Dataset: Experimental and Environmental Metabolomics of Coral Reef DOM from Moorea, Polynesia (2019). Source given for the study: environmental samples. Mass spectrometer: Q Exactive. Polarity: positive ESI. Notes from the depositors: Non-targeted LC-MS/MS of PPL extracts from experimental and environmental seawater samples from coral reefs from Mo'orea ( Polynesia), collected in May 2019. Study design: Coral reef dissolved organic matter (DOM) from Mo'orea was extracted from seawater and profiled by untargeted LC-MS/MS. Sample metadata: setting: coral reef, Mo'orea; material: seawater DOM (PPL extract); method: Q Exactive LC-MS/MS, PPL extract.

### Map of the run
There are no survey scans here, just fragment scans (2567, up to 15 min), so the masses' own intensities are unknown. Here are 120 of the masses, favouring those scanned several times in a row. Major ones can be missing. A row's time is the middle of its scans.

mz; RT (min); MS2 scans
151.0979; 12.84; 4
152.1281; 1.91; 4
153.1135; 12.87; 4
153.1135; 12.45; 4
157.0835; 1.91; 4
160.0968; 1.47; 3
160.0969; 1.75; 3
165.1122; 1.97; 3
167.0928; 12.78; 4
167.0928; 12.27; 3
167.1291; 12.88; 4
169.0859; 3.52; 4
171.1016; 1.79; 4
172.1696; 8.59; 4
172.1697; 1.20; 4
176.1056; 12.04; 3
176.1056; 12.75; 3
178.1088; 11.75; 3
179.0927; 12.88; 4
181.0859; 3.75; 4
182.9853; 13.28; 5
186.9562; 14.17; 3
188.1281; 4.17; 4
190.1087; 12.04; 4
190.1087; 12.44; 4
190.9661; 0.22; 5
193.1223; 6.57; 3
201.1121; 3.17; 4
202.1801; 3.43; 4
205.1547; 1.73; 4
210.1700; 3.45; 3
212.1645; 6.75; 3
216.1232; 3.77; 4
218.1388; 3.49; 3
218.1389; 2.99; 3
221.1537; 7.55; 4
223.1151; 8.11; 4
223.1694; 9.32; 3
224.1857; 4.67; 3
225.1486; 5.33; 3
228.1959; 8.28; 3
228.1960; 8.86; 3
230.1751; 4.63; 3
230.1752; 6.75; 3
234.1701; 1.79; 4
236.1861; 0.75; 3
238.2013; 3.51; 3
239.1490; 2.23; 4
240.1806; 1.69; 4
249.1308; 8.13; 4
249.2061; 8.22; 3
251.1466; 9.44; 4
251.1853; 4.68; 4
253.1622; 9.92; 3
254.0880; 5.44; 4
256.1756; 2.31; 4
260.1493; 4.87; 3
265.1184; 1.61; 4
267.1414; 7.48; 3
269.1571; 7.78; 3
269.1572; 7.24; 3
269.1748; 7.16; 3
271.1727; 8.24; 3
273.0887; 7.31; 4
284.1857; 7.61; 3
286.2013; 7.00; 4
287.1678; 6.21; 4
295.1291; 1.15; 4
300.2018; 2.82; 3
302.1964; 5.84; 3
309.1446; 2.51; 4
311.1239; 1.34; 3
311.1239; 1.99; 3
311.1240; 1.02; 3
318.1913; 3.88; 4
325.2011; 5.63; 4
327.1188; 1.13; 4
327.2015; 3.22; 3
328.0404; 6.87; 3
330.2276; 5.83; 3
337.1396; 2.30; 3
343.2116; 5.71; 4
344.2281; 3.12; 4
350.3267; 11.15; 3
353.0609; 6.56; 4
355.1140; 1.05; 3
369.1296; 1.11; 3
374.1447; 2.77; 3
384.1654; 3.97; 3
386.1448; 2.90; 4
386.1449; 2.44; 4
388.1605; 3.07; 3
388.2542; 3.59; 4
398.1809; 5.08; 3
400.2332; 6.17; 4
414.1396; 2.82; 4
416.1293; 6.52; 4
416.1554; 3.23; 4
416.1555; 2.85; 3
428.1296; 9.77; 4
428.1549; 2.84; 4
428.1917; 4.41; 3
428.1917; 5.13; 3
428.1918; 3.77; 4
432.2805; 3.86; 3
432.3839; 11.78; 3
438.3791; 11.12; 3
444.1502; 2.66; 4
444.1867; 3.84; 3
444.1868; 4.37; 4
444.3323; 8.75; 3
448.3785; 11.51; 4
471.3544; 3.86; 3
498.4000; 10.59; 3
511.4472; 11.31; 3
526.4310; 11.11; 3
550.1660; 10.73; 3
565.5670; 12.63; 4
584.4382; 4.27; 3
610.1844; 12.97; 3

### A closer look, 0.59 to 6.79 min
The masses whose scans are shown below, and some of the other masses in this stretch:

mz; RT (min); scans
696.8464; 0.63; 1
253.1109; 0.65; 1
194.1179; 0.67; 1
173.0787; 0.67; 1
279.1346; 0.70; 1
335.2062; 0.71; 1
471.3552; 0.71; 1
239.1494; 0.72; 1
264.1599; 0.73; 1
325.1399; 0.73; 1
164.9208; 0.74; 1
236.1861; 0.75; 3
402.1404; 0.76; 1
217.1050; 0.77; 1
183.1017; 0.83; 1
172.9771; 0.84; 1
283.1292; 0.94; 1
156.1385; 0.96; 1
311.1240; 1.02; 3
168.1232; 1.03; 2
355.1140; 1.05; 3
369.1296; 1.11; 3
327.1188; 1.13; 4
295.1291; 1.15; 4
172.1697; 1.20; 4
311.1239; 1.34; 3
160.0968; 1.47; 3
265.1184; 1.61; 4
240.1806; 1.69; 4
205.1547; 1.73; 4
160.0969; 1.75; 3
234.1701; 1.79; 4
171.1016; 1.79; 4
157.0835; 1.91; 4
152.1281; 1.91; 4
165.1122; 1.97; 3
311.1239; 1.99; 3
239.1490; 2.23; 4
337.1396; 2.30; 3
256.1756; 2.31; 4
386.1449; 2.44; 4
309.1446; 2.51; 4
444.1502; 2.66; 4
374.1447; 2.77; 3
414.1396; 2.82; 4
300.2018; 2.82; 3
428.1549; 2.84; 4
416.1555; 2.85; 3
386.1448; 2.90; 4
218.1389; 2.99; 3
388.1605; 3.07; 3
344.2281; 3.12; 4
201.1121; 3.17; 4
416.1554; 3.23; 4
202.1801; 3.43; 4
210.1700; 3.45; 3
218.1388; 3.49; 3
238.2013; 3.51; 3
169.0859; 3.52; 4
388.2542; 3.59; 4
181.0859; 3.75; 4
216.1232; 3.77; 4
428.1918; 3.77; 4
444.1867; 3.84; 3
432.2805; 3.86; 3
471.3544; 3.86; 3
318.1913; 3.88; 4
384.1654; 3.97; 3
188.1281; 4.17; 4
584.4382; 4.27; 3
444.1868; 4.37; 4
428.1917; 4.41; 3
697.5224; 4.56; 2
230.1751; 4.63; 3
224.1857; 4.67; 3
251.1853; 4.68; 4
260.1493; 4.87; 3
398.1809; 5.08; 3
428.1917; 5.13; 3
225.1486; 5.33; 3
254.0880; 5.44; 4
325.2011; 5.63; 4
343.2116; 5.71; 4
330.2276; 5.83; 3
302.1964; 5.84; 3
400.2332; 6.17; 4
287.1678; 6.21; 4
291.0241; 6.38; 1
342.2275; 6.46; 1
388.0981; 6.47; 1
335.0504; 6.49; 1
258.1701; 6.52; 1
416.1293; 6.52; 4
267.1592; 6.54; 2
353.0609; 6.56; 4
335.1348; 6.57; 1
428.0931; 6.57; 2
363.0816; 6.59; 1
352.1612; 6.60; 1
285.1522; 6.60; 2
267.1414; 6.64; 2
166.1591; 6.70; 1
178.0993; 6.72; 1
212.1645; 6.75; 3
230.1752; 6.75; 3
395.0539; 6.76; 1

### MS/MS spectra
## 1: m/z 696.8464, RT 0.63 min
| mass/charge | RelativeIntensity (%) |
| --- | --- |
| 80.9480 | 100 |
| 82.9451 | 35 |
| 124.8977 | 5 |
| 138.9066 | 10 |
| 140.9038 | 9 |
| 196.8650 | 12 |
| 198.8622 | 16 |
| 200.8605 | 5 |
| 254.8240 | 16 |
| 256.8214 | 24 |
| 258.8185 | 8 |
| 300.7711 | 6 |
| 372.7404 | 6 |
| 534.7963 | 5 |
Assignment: Likely inorganic or metal-containing ion. Estimated probability 0.65.

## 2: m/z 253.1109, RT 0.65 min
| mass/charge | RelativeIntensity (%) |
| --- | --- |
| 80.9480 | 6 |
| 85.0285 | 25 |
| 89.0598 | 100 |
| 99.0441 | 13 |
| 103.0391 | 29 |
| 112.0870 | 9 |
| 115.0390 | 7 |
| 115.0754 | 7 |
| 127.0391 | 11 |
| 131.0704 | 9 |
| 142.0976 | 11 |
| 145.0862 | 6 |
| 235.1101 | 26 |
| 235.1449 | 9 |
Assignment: Small ions: 145.0862 C7H13O3+, 142.0976 C6H12N3O+, 131.0704 C6H11O3+, 115.0754 C6H11O2+, 112.0870 C5H10N3+, 103.0391 C4H7O3+, 89.0598 C4H9O2+.

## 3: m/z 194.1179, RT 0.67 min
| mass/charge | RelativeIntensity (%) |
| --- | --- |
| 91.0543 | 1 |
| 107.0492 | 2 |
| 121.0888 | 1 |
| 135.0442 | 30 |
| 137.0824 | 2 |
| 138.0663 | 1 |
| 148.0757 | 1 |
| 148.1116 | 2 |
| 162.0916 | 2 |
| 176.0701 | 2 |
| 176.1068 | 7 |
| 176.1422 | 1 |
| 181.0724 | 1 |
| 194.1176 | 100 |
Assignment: Ion C11H16NO2+, likely [M+H]+ of C11H15NO2; structure open. Estimated probability 0.83.
Structure candidates for C11H15NO2 [M+H]+, most likely first: 2-phenyl-2-(propylamino)acetic acid, CCCNC(C(=O)O)c1ccccc1: 0.13; 2-phenyl-2-(trimethylazaniumyl)acetate, C[N+](C)(C)C(C(=O)[O-])c1ccccc1: 0.07; none of these: 0.80
Peak formulas, by exact mass: 107.0492 C7H7O+ (loss of C4H9NO); 135.0442 C8H7O2+ (loss of C3H9N); 148.1116 C10H14N+ (loss of CH2O2); 162.0916 C10H12NO+ (loss of CH4O); 176.1068 C11H14NO+ (loss of H2O); 194.1176 C11H16NO2+ precursor

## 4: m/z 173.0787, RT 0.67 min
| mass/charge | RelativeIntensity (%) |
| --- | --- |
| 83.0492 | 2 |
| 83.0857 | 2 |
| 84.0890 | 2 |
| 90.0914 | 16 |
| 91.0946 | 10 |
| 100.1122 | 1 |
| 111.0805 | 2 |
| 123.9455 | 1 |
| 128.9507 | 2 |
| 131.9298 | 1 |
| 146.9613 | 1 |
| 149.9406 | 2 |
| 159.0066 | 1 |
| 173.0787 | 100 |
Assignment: Unassigned.

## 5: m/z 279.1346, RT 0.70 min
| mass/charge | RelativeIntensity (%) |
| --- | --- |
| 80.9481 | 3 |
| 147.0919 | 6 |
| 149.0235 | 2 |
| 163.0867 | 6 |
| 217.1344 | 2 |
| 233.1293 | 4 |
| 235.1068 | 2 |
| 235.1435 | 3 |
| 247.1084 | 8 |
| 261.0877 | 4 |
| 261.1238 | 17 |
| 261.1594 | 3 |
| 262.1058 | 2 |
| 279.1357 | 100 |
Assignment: Ion C14H19N2O4+, likely [M+H]+ of C14H18N2O4; structure open. Estimated probability 0.86.
Peak formulas, by exact mass: 147.0919 C9H11N2+; 149.0235 C8H5O3+; 163.0867 C9H11N2O+; 217.1344 C13H17N2O+ (loss of CH2O3); 233.1293 C13H17N2O2+ (loss of CH2O2); 235.1435 C13H19N2O2+ (loss of CO2); 247.1084 C13H15N2O3+ (loss of CH4O); 261.1238 C14H17N2O3+ (loss of H2O); 279.1357 C14H19N2O4+ precursor

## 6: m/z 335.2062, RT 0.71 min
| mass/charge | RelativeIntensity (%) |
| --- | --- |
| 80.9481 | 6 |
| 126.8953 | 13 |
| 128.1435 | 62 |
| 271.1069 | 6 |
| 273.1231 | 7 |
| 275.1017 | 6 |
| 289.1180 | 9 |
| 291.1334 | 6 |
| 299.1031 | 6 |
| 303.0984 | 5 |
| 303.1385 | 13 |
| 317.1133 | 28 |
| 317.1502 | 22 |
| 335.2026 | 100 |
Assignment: Small ions: 128.1435 C8H18N+.

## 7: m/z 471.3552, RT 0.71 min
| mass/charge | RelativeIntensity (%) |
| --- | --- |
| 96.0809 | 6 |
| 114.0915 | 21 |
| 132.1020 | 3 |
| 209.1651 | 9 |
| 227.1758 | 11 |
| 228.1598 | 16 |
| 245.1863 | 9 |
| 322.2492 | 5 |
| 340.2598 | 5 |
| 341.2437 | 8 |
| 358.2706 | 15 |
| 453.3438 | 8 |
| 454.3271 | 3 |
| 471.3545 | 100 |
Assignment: Tentatively NCCCCCC(=O)NCCCCCC(=O)NCCCCCC(=O)NCCCCCC(=O)O or a related isomer (C24H46N4O5, [M+H]+). Estimated probability 0.53. Likely class: Fatty Acyls.
Structure candidates for C24H46N4O5 [M+H]+, most likely first: NCCCCCC(=O)NCCCCCC(=O)NCCCCCC(=O)NCCCCCC(=O)O: 0.45; none of these: 0.55
Peak formulas, by exact mass: 96.0809 C6H10N+; 114.0915 C6H12NO+; 132.1020 C6H14NO2+; 209.1651 C12H21N2O+; 227.1758 C12H23N2O2+; 228.1598 C12H22NO3+; 245.1863 C12H25N2O3+; 322.2492 C18H32N3O2+; 340.2598 C18H34N3O3+; 341.2437 C18H33N2O4+; 358.2706 C18H36N3O4+; 453.3438 C24H45N4O4+ (loss of H2O); 454.3271 C24H44N3O5+ (loss of NH3); 471.3545 C24H47N4O5+ precursor

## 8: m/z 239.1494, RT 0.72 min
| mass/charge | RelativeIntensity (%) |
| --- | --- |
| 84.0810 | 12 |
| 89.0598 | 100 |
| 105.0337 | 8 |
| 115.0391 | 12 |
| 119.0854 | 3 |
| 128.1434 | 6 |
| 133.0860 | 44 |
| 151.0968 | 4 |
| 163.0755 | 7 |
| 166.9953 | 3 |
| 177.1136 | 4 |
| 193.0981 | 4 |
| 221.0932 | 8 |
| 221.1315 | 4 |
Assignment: Small ions: 133.0860 C6H13O3+, 128.1434 C8H18N+, 89.0598 C4H9O2+, 84.0810 C5H10N+.

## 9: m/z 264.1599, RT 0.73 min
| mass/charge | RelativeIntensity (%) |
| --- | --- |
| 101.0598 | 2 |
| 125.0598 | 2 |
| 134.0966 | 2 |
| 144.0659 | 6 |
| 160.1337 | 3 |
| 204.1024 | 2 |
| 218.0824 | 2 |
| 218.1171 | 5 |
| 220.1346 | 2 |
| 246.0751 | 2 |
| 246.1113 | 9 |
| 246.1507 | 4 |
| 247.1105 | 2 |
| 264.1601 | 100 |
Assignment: The ion is C15H22NO3+. Estimated probability 0.94.
Peak formulas, by exact mass: 101.0598 C5H9O2+; 125.0598 C7H9O2+; 134.0966 C9H12N+; 144.0659 C6H10NO3+; 160.1337 C8H18NO2+; 204.1024 C12H14NO2+ (loss of C3H8O); 218.1171 C13H16NO2+ (loss of C2H6O); 264.1601 C15H22NO3+ precursor

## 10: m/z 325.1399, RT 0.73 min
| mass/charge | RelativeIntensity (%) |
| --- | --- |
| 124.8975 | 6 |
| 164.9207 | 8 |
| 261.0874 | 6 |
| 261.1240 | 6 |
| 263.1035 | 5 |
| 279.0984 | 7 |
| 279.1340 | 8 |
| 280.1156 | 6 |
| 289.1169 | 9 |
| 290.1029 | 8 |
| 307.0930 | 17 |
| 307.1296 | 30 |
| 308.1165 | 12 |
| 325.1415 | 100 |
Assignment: Ion C15H21N2O6+, likely [M+H]+ of C15H20N2O6; structure open. Estimated probability 0.74.
Peak formulas, by exact mass: 261.0874 C13H13N2O4+; 261.1240 C14H17N2O3+ (loss of CH2O2 + H2O); 263.1035 C13H15N2O4+ (loss of C2H6O2); 279.0984 C13H15N2O5+ (loss of C2H6O); 279.1340 C14H19N2O4+ (loss of CH2O2); 290.1029 C15H16NO5+ (loss of H2O + NH3); 307.1296 C15H19N2O5+ (loss of H2O); 325.1415 C15H21N2O6+ precursor

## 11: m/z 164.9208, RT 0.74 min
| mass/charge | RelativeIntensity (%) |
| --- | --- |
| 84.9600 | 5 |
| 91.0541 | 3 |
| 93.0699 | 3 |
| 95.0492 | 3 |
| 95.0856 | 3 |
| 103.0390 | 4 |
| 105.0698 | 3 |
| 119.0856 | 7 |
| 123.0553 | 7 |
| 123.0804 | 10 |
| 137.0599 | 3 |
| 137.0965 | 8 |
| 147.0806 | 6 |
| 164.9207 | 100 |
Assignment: No annotation.

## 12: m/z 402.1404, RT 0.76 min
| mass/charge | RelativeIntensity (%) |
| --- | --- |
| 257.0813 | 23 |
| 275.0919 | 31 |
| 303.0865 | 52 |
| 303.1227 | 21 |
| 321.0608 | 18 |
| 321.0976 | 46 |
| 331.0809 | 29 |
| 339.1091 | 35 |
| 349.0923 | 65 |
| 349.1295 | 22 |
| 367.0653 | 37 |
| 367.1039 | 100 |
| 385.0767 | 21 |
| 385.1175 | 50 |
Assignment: Ion C17H24NO10+, likely [M+NH4]+ of C17H20O10; structure open. Estimated probability 0.96.
Peak formulas, by exact mass: 257.0813 C15H13O4+; 275.0919 C15H15O5+; 303.0865 C16H15O6+; 321.0608 C15H13O8+; 321.0976 C16H17O7+; 331.0809 C17H15O7+; 349.0923 C17H17O8+ (loss of 2 H2O + NH3)

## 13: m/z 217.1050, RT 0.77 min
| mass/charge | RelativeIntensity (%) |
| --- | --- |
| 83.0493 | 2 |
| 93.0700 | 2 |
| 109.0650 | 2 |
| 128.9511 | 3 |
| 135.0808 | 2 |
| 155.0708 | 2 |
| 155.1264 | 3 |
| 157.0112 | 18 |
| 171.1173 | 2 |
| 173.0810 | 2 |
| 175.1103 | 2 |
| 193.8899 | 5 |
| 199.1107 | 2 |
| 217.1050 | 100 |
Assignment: Small ions: 173.0810 C8H13O4+, 171.1173 C13H15+, 93.0700 C7H9+.

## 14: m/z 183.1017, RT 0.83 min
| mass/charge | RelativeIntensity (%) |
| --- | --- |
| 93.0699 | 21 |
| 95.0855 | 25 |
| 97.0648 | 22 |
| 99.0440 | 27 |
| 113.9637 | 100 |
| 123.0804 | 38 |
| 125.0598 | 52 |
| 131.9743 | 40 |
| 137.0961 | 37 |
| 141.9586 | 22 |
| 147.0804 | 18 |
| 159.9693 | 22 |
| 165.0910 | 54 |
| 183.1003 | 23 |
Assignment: Ion C10H15O3+, likely [M+H]+ of C10H14O3; structure open. Estimated probability 0.78.
Peak formulas, by exact mass: 93.0699 C7H9+ (loss of C3H6O3); 95.0855 C7H11+ (loss of C3H4O3); 97.0648 C6H9O+ (loss of C4H6O2); 99.0440 C5H7O2+ (loss of C5H8O); 125.0598 C7H9O2+ (loss of C3H6O); 137.0961 C9H13O+ (loss of CH2O2); 147.0804 C10H11O+ (loss of 2 H2O); 165.0910 C10H13O2+ (loss of H2O); 183.1003 C10H15O3+ precursor

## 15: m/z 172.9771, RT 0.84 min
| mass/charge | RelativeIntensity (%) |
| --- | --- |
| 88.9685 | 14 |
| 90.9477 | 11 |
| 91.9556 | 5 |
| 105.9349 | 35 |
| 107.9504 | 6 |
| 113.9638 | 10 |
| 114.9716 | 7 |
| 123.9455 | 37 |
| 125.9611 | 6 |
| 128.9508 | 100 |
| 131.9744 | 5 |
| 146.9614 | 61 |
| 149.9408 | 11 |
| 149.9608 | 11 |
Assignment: Likely inorganic or metal-containing ion. Estimated probability 0.80.

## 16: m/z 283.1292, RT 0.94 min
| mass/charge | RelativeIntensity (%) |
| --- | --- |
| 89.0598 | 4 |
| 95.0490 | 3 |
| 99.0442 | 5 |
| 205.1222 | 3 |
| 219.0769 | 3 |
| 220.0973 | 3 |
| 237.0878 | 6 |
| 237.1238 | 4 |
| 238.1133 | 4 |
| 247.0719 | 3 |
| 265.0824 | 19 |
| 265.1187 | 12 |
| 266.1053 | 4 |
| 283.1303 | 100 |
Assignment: The ion is C13H19N2O5+. Estimated probability 0.91.
Peak formulas, by exact mass: 89.0598 C4H9O2+; 95.0490 C6H7O+; 99.0442 C5H7O2+; 219.0769 C11H11N2O3+; 220.0973 C12H14NO3+ (loss of CH5NO2); 237.0878 C11H13N2O4+ (loss of C2H6O); 237.1238 C12H17N2O3+ (loss of CH2O2); 265.1187 C13H17N2O4+ (loss of H2O); 283.1303 C13H19N2O5+ precursor

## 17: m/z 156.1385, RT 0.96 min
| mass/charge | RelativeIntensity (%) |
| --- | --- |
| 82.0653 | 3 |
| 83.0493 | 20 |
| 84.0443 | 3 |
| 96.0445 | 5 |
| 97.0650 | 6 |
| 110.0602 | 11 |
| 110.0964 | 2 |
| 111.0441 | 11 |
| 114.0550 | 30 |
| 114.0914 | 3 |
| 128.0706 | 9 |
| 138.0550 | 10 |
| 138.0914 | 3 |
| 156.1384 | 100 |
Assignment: The ion is C9H18NO+.

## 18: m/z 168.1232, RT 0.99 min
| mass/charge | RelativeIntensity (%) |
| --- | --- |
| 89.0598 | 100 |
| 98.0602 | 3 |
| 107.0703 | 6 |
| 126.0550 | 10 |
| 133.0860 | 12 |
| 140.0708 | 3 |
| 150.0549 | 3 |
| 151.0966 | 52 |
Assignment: Likely Triethylene glycol, OCCOCCOCCO (C6H14O4, [M+NH4]+). Estimated probability 0.81. Likely class: Organooxygen compounds.
Structure candidates for C6H14O4 [M+NH4]+, most likely first: Triethylene glycol, OCCOCCOCCO: 0.81; none of these: 0.19
Peak formulas, by exact mass: 89.0598 C4H9O2+ from *CCOCCO; 107.0703 C4H11O3+ from *OCCOCCO; 133.0860 C6H13O3+ (loss of H2O + NH3); 151.0966 C6H15O4+ (loss of NH3)

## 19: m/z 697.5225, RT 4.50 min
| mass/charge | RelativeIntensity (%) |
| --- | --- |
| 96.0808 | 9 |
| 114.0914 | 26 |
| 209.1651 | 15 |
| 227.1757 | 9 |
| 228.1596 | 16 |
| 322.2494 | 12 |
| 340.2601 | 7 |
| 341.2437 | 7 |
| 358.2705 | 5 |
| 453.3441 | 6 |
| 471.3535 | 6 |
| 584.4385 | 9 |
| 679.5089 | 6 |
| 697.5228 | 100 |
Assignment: Likely NCCCCCC(=O)NCCCCCC(=O)NCCCCCC(=O)NCCCCCC(=O)NCCCCCC(=O)NCCCCCC(=O)O (C36H68N6O7, [M+H]+). Estimated probability 0.79.
Structure candidates for C36H68N6O7 [M+H]+, most likely first: NCCCCCC(=O)NCCCCCC(=O)NCCCCCC(=O)NCCCCCC(=O)NCCCCCC(=O)NCCCCCC(=O)O: 0.79; none of these: 0.21
Peak formulas, by exact mass: 96.0808 C6H10N+; 114.0914 C6H12NO+ from *C(=O)CCCCCN; 209.1651 C12H21N2O+; 227.1757 C12H23N2O2+ from *C(=O)CCCCCNC(=O)CCCCCN; 228.1596 C12H22NO3+ from *CCCCCC(=O)NCCCCCC(=O)O; 322.2494 C18H32N3O2+; 340.2601 C18H34N3O3+ from *C(=O)CCCCCNC(=O)CCCCCNC(=O)CCCCCN; 341.2437 C18H33N2O4+ from *CCCCCC(=O)NCCCCCC(=O)NCCCCCC(=O)O; 358.2705 C18H36N3O4+ from *NCCCCCC(=O)NCCCCCC(=O)NCCCCCC(=O)O; 453.3441 C24H45N4O4+ from *C(=O)CCCCCNC(=O)CCCCCNC(=O)CCCCCNC(=O)CCCCCN; 471.3535 C24H47N4O5+ from *NCCCCCC(=O)NCCCCCC(=O)NCCCCCC(=O)NCCCCCC(=O)O; 584.4385 C30H58N5O6+; 697.5228 C36H69N6O7+ precursor

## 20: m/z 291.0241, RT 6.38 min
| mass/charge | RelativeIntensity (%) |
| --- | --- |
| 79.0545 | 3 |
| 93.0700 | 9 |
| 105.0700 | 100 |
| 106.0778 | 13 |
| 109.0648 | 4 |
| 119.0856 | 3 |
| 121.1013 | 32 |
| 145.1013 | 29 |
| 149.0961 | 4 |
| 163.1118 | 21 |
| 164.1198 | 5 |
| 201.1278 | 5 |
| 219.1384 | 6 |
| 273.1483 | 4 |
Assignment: Unknown.

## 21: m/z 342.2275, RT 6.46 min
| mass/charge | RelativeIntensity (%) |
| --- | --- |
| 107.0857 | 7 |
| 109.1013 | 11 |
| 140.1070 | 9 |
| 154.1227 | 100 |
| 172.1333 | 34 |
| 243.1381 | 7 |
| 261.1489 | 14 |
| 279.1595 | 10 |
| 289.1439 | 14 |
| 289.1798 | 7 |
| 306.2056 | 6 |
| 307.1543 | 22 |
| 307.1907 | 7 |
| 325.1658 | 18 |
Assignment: Ion C18H32NO5+, likely [M+H]+ of C18H31NO5; structure open. Estimated probability 0.90.
Peak formulas, by exact mass: 107.0857 C8H11+; 109.1013 C8H13+; 140.1070 C8H14NO+; 154.1227 C9H16NO+; 172.1333 C9H18NO2+; 243.1381 C16H19O2+; 261.1489 C16H21O3+; 279.1595 C16H23O4+; 289.1798 C18H25O3+ (loss of 2 H2O + NH3); 306.2056 C18H28NO3+ (loss of 2 H2O); 307.1907 C18H27O4+ (loss of H2O + NH3)

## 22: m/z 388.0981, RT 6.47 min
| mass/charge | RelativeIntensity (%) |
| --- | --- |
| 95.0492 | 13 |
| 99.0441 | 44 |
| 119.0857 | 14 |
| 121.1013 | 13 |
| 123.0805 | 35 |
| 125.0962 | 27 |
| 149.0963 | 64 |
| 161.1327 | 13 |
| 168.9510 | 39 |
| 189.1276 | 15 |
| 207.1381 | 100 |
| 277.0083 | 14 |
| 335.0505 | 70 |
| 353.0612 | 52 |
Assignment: Tentative formulas, best first: C17H23ClNO5S+, score 0.11. Mass differences fit H2O + NH3 to 353.0612. Small ions: 161.1327 C12H17+, 149.0963 C10H13O+, 125.0962 C8H13O+, 119.0857 C9H11+, 99.0441 C5H7O2+, 95.0492 C6H7O+.

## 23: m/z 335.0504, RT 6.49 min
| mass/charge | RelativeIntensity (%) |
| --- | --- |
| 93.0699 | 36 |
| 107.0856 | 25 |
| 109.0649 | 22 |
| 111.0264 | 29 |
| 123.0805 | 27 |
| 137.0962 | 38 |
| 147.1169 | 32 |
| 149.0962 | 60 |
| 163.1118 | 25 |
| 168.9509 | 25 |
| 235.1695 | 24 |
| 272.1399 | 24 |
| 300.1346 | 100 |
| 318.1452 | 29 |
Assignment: Small ions: 109.0649 C7H9O+, 107.0856 C8H11+, 93.0699 C7H9+.

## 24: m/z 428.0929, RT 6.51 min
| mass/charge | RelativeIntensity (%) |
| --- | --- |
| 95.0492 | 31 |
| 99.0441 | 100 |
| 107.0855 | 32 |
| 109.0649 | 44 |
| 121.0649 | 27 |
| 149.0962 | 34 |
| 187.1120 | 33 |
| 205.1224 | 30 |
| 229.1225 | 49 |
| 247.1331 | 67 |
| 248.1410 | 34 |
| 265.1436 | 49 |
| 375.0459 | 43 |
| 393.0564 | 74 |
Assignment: Mass differences fit H2O + NH3 to 393.0564. Small ions: 149.0962 C10H13O+, 121.0649 C8H9O+, 109.0649 C7H9O+, 107.0855 C8H11+, 99.0441 C5H7O2+, 95.0492 C6H7O+.

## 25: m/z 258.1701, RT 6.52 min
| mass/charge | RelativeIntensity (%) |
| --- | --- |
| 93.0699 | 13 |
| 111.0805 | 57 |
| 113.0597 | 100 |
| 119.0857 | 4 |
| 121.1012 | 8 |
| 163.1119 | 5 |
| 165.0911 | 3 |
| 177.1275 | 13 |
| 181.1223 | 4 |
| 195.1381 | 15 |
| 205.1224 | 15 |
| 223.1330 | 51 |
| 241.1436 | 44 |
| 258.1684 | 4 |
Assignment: The ion is C13H24NO4+. Estimated probability 1.00. Likely class: Lactones.
Peak formulas, by exact mass: 93.0699 C7H9+; 111.0805 C7H11O+; 113.0597 C6H9O2+; 119.0857 C9H11+; 163.1119 C11H15O+; 177.1275 C12H17O+; 195.1381 C12H19O2+ (loss of CH5NO2); 205.1224 C13H17O2+ (loss of 2 H2O + NH3); 223.1330 C13H19O3+ (loss of H2O + NH3); 241.1436 C13H21O4+ (loss of NH3); 258.1684 C13H24NO4+ precursor

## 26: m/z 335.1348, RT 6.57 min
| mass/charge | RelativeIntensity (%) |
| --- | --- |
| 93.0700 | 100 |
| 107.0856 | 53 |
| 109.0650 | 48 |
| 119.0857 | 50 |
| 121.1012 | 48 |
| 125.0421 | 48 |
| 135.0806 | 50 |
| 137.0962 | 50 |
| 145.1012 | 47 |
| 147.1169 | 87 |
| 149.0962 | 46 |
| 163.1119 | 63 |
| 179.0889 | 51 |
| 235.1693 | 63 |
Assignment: Tentative formulas, best first: C15H27O4S2+, score 0.38. Small ions: 163.1119 C11H15O+, 149.0962 C10H13O+, 147.1169 C11H15+, 145.1012 C11H13+, 137.0962 C9H13O+, 135.0806 C9H11O+, 119.0857 C9H11+, 109.0650 C7H9O+, 107.0856 C8H11+, 93.0700 C7H9+.

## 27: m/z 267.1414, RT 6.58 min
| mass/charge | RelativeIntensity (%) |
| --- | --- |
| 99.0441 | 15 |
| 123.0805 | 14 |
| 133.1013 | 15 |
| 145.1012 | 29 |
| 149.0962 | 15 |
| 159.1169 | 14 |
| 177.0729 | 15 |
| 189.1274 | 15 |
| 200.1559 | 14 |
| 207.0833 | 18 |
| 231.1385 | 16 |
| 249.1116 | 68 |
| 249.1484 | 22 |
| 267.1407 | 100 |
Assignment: Tentative composition C15H23O2S+. This spectrum alone may not be enough to confirm it. Estimated probability 0.59.
Peak formulas, by exact mass: 99.0441 C5H7O2+; 133.1013 C10H13+; 145.1012 C11H13+; 149.0962 C10H13O+; 159.1169 C12H15+; 177.0729 C11H13S+ (loss of C4H10O2); 189.1274 C13H17O+ (loss of C2H6OS); 200.1559 C15H20+•; 207.0833 C12H15OS+ (loss of C3H8O); 231.1385 C15H19O2+; 267.1407 C15H23O2S+ precursor

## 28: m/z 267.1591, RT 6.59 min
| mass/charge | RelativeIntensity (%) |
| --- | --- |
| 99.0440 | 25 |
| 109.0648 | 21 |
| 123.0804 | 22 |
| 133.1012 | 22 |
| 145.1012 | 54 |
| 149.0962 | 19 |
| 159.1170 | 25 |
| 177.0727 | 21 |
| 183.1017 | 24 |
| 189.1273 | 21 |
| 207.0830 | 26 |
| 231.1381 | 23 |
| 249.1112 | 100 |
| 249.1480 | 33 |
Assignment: The ion is C15H23O4+. Estimated probability 0.98.
Structure candidates, most likely first: CC1=COC2OC3(C)CCC4C(C)CCC1C24OO3 as [M+H]+: 0.19; Dihydroartemisinin, CC1CCC2C(C)C(O)OC3OC4(C)CCC1C32OO4 as [M+H-H2O]+: 0.04; Deoxyartemisinin, CC1CCC2C(C)C(=O)OC3OC4(C)CCC1C32O4 as [M+H]+: 0.04; none of these: 0.73
Peak formulas, by exact mass: 99.0440 C5H7O2+; 109.0648 C7H9O+; 133.1012 C10H13+; 145.1012 C11H13+; 149.0962 C10H13O+; 159.1170 C12H15+; 183.1017 C10H15O3+ (loss of C5H8O); 189.1273 C13H17O+ (loss of C2H6O3); 231.1381 C15H19O2+ (loss of 2 H2O); 249.1480 C15H21O3+ (loss of H2O)

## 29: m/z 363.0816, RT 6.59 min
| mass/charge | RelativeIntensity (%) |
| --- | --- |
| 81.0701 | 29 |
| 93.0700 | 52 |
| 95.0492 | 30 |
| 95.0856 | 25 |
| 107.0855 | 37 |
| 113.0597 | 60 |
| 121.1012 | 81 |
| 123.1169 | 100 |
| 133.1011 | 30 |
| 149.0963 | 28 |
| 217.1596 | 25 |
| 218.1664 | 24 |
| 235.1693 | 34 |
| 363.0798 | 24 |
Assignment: Tentative formulas, best first: C19H20ClO3S+, score 0.37. Small ions: 149.0963 C10H13O+, 133.1011 C10H13+, 123.1169 C9H15+, 113.0597 C6H9O2+, 107.0855 C8H11+, 95.0856 C7H11+, 95.0492 C6H7O+, 93.0700 C7H9+, 81.0701 C6H9+.

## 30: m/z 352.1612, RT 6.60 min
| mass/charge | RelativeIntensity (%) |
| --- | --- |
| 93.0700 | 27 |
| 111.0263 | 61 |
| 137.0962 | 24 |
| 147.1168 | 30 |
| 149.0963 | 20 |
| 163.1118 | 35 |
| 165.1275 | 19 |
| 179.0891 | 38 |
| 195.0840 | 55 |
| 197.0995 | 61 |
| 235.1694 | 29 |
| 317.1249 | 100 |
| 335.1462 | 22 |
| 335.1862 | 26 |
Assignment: Mass differences fit H2O + NH3 to 317.1249. Small ions: 149.0963 C10H13O+, 147.1168 C11H15+, 137.0962 C9H13O+, 93.0700 C7H9+.

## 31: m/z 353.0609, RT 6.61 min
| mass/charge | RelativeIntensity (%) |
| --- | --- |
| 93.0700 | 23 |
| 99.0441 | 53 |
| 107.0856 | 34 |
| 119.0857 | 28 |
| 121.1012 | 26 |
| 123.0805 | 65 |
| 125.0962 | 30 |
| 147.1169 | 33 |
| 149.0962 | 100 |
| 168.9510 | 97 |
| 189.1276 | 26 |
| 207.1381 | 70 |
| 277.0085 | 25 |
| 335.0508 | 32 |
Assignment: Mass differences fit H2O to 335.0508. Small ions: 149.0962 C10H13O+, 147.1169 C11H15+, 125.0962 C8H13O+, 119.0857 C9H11+, 107.0856 C8H11+, 99.0441 C5H7O2+, 93.0700 C7H9+.

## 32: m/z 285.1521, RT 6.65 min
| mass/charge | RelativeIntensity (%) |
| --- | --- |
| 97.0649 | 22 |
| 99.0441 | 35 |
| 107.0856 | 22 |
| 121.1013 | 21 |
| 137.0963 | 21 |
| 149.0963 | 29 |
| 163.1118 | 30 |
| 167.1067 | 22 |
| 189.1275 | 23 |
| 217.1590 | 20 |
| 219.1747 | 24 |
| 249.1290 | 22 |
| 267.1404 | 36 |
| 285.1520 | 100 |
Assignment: Ion C15H25O3S+, likely [M+H]+ of C15H24O3S; structure open. This scan alone may not settle the call. Estimated probability 0.84.
Peak formulas, by exact mass: 97.0649 C6H9O+; 99.0441 C5H7O2+; 107.0856 C8H11+; 137.0963 C9H13O+; 149.0963 C10H13O+; 163.1118 C11H15O+; 167.1067 C10H15O2+; 189.1275 C13H17O+; 217.1590 C15H21O+; 219.1747 C15H23O+ (loss of H2O2S); 285.1520 C15H25O3S+ precursor

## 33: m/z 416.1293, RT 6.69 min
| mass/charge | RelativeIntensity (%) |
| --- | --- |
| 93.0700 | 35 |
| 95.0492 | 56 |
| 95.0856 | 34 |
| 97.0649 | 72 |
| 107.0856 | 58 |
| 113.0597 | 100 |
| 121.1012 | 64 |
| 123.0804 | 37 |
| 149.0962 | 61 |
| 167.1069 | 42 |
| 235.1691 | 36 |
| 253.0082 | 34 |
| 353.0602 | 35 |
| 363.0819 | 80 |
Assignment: Tentative formulas, best first: C12H28NNaO11P+, score 0.11. Small ions: 167.1069 C10H15O2+, 149.0962 C10H13O+, 113.0597 C6H9O2+, 107.0856 C8H11+, 97.0649 C6H9O+, 95.0856 C7H11+, 95.0492 C6H7O+, 93.0700 C7H9+.

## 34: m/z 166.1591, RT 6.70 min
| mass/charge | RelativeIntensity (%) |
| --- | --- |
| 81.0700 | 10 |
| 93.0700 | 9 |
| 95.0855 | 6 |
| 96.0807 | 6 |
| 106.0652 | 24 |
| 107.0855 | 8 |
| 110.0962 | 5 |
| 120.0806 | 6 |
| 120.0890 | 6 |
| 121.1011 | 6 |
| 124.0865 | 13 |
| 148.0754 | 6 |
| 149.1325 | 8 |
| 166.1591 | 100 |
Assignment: Tentative composition C11H20N+. May be an in-source fragment. Estimated probability 0.75.
Peak formulas, by exact mass: 81.0700 C6H9+ (loss of C5H11N); 93.0700 C7H9+ (loss of C4H11N); 95.0855 C7H11+ (loss of C4H9N); 96.0807 C6H10N+ (loss of C5H10); 107.0855 C8H11+ (loss of C3H9N); 110.0962 C7H12N+ (loss of C4H8); 149.1325 C11H17+ (loss of NH3); 166.1591 C11H20N+ precursor

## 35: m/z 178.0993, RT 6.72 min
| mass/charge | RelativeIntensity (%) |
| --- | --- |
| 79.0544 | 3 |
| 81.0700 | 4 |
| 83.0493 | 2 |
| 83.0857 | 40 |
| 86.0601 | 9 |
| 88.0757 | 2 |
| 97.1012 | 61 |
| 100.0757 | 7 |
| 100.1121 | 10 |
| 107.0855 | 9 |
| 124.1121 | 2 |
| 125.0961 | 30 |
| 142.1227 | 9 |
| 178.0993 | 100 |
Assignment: [M+H]+ of C8H16ClNO; best candidate, uncertain: 8-chlorooctanamide, NC(=O)CCCCCCCCl. Estimated probability 0.64. Likely class: Fatty Acyls.
Structure candidates for C8H16ClNO [M+H]+, most likely first: 8-chlorooctanamide, NC(=O)CCCCCCCCl: 0.64; none of these: 0.36
Peak formulas, by exact mass: 79.0544 C6H7+; 81.0700 C6H9+; 83.0857 C6H11+ (loss of C2H6ClNO); 86.0601 C4H8NO+ (loss of C4H9Cl); 97.1012 C7H13+ (loss of CH4ClNO); 100.0757 C5H10NO+ (loss of C3H7Cl); 100.1121 C6H14N+ (loss of C2H3ClO); 142.1227 C8H16NO+ (loss of HCl); 178.0993 C8H17ClNO+ precursor

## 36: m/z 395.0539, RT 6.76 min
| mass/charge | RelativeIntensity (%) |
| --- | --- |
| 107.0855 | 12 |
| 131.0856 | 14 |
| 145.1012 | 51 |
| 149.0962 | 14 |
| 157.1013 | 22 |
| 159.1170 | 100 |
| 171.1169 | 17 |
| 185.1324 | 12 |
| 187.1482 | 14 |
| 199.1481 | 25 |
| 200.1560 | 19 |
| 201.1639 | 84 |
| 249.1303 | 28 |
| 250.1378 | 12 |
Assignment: Small ions: 171.1169 C13H15+, 159.1170 C12H15+, 157.1013 C12H13+, 149.0962 C10H13O+, 145.1012 C11H13+, 131.0856 C10H11+, 107.0855 C8H11+.

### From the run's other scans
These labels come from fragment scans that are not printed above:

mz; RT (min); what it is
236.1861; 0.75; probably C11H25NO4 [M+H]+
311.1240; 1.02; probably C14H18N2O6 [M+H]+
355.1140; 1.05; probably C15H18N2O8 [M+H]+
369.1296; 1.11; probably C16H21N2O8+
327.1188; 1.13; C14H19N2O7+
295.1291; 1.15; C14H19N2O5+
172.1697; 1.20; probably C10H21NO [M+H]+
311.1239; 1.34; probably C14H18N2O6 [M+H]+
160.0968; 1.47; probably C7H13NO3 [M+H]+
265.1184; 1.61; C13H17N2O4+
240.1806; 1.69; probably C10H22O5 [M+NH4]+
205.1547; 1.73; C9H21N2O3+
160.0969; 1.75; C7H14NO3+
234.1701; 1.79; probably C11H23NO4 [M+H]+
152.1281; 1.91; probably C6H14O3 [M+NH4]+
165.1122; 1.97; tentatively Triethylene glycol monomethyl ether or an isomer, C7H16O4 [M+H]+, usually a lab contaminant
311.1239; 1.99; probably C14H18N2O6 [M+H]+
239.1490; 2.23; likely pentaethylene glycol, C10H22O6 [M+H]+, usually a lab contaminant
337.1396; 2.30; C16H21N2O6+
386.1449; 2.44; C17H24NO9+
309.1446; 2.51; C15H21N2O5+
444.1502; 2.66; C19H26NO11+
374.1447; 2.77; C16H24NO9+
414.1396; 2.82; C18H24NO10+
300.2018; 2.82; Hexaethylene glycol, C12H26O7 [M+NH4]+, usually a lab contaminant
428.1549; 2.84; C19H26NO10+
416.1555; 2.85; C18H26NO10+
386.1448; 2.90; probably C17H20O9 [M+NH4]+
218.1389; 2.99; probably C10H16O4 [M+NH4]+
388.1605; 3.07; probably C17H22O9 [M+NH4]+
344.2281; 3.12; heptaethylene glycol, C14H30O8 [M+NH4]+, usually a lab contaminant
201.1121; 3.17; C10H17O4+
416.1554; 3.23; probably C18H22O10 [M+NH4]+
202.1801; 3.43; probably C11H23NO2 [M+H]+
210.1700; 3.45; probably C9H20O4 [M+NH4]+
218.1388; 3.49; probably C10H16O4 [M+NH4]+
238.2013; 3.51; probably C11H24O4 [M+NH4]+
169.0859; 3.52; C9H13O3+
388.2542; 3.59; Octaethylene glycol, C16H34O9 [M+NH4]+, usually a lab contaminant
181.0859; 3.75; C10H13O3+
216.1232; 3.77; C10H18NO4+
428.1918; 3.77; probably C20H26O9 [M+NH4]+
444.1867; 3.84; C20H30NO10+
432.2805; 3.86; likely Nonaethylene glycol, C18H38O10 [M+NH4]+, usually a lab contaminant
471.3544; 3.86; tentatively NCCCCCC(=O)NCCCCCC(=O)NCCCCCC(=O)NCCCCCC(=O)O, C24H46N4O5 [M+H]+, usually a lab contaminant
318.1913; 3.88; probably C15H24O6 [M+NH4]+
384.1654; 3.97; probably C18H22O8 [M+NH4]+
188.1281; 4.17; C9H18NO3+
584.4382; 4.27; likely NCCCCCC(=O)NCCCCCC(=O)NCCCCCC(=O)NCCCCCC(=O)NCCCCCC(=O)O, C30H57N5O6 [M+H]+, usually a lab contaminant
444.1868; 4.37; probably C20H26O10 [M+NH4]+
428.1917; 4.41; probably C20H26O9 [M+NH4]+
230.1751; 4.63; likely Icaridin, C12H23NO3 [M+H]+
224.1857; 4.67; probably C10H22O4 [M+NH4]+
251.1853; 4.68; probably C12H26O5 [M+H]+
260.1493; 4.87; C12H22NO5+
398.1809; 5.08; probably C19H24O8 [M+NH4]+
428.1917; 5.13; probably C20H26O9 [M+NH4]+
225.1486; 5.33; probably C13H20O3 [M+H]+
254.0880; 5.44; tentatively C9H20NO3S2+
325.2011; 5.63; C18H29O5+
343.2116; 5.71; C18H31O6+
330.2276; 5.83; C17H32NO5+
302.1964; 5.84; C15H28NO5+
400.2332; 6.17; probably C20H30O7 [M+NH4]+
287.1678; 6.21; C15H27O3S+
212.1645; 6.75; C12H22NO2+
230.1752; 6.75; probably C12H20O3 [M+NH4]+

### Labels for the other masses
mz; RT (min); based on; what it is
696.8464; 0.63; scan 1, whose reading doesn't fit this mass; unlabelled
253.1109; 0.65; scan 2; unlabelled
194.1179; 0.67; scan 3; probably C11H15NO2 [M+H]+
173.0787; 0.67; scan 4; unlabelled
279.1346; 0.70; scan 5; probably C14H18N2O4 [M+H]+
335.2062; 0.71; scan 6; unlabelled
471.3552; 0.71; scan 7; tentatively NCCCCCC(=O)NCCCCCC(=O)NCCCCCC(=O)NCCCCCC(=O)O or an isomer, C24H46N4O5 [M+H]+, usually a lab contaminant
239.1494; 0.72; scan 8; unlabelled
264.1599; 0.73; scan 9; C15H22NO3+
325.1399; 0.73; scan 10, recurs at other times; probably C15H20N2O6 [M+H]+ (perhaps background, or a peak's tail)
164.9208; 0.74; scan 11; unlabelled
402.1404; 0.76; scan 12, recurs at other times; probably C17H20O10 [M+NH4]+ (perhaps background, or a peak's tail)
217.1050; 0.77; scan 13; unlabelled
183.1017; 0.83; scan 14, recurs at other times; probably C10H14O3 [M+H]+ (perhaps background, or a peak's tail)
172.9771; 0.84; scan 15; probably an inorganic or metal-containing ion
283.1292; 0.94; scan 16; C13H19N2O5+
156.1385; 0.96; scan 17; probably C9H18NO+
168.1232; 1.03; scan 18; likely Triethylene glycol, C6H14O4 [M+NH4]+, usually a lab contaminant
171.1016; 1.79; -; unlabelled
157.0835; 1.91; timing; probably [M+Na]+ of the molecule that gives 152.1281 (C6H14O3)
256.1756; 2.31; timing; probably [M+NH4]+ of the molecule that gives 239.1490 (likely pentaethylene glycol), usually a lab contaminant
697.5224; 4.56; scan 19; likely NCCCCCC(=O)NCCCCCC(=O)NCCCCCC(=O)NCCCCCC(=O)NCCCCCC(=O)NCCCCCC(=O)O, C36H68N6O7 [M+H]+, usually a lab contaminant
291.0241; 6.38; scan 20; unlabelled
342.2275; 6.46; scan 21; probably C18H31NO5 [M+H]+
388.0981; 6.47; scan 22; unlabelled
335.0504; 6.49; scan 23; unlabelled
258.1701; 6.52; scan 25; C13H24NO4+
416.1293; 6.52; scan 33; unlabelled
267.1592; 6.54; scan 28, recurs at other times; C15H23O4+ (perhaps background, or a peak's tail)
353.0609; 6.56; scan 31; unlabelled
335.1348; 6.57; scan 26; unlabelled
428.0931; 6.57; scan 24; unlabelled
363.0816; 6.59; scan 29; unlabelled
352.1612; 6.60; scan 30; unlabelled
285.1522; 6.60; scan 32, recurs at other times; probably C15H24O3S [M+H]+ (perhaps background, or a peak's tail)
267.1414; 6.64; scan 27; tentatively C15H23O2S+
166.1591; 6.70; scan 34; tentatively C11H20N+
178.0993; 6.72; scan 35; tentatively 8-chlorooctanamide, C8H16ClNO [M+H]+
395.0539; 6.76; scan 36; unlabelled

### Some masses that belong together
- At 1.91 min, 2 masses probably come from one molecule, C6H14O3: 152.1281 [M+NH4]+ and 157.0835 [M+Na]+.
- At 2.23 min, 2 masses probably come from one molecule, likely pentaethylene glycol (C10H22O6), usually a lab contaminant: 239.1490 [M+H]+ and 256.1756 [M+NH4]+.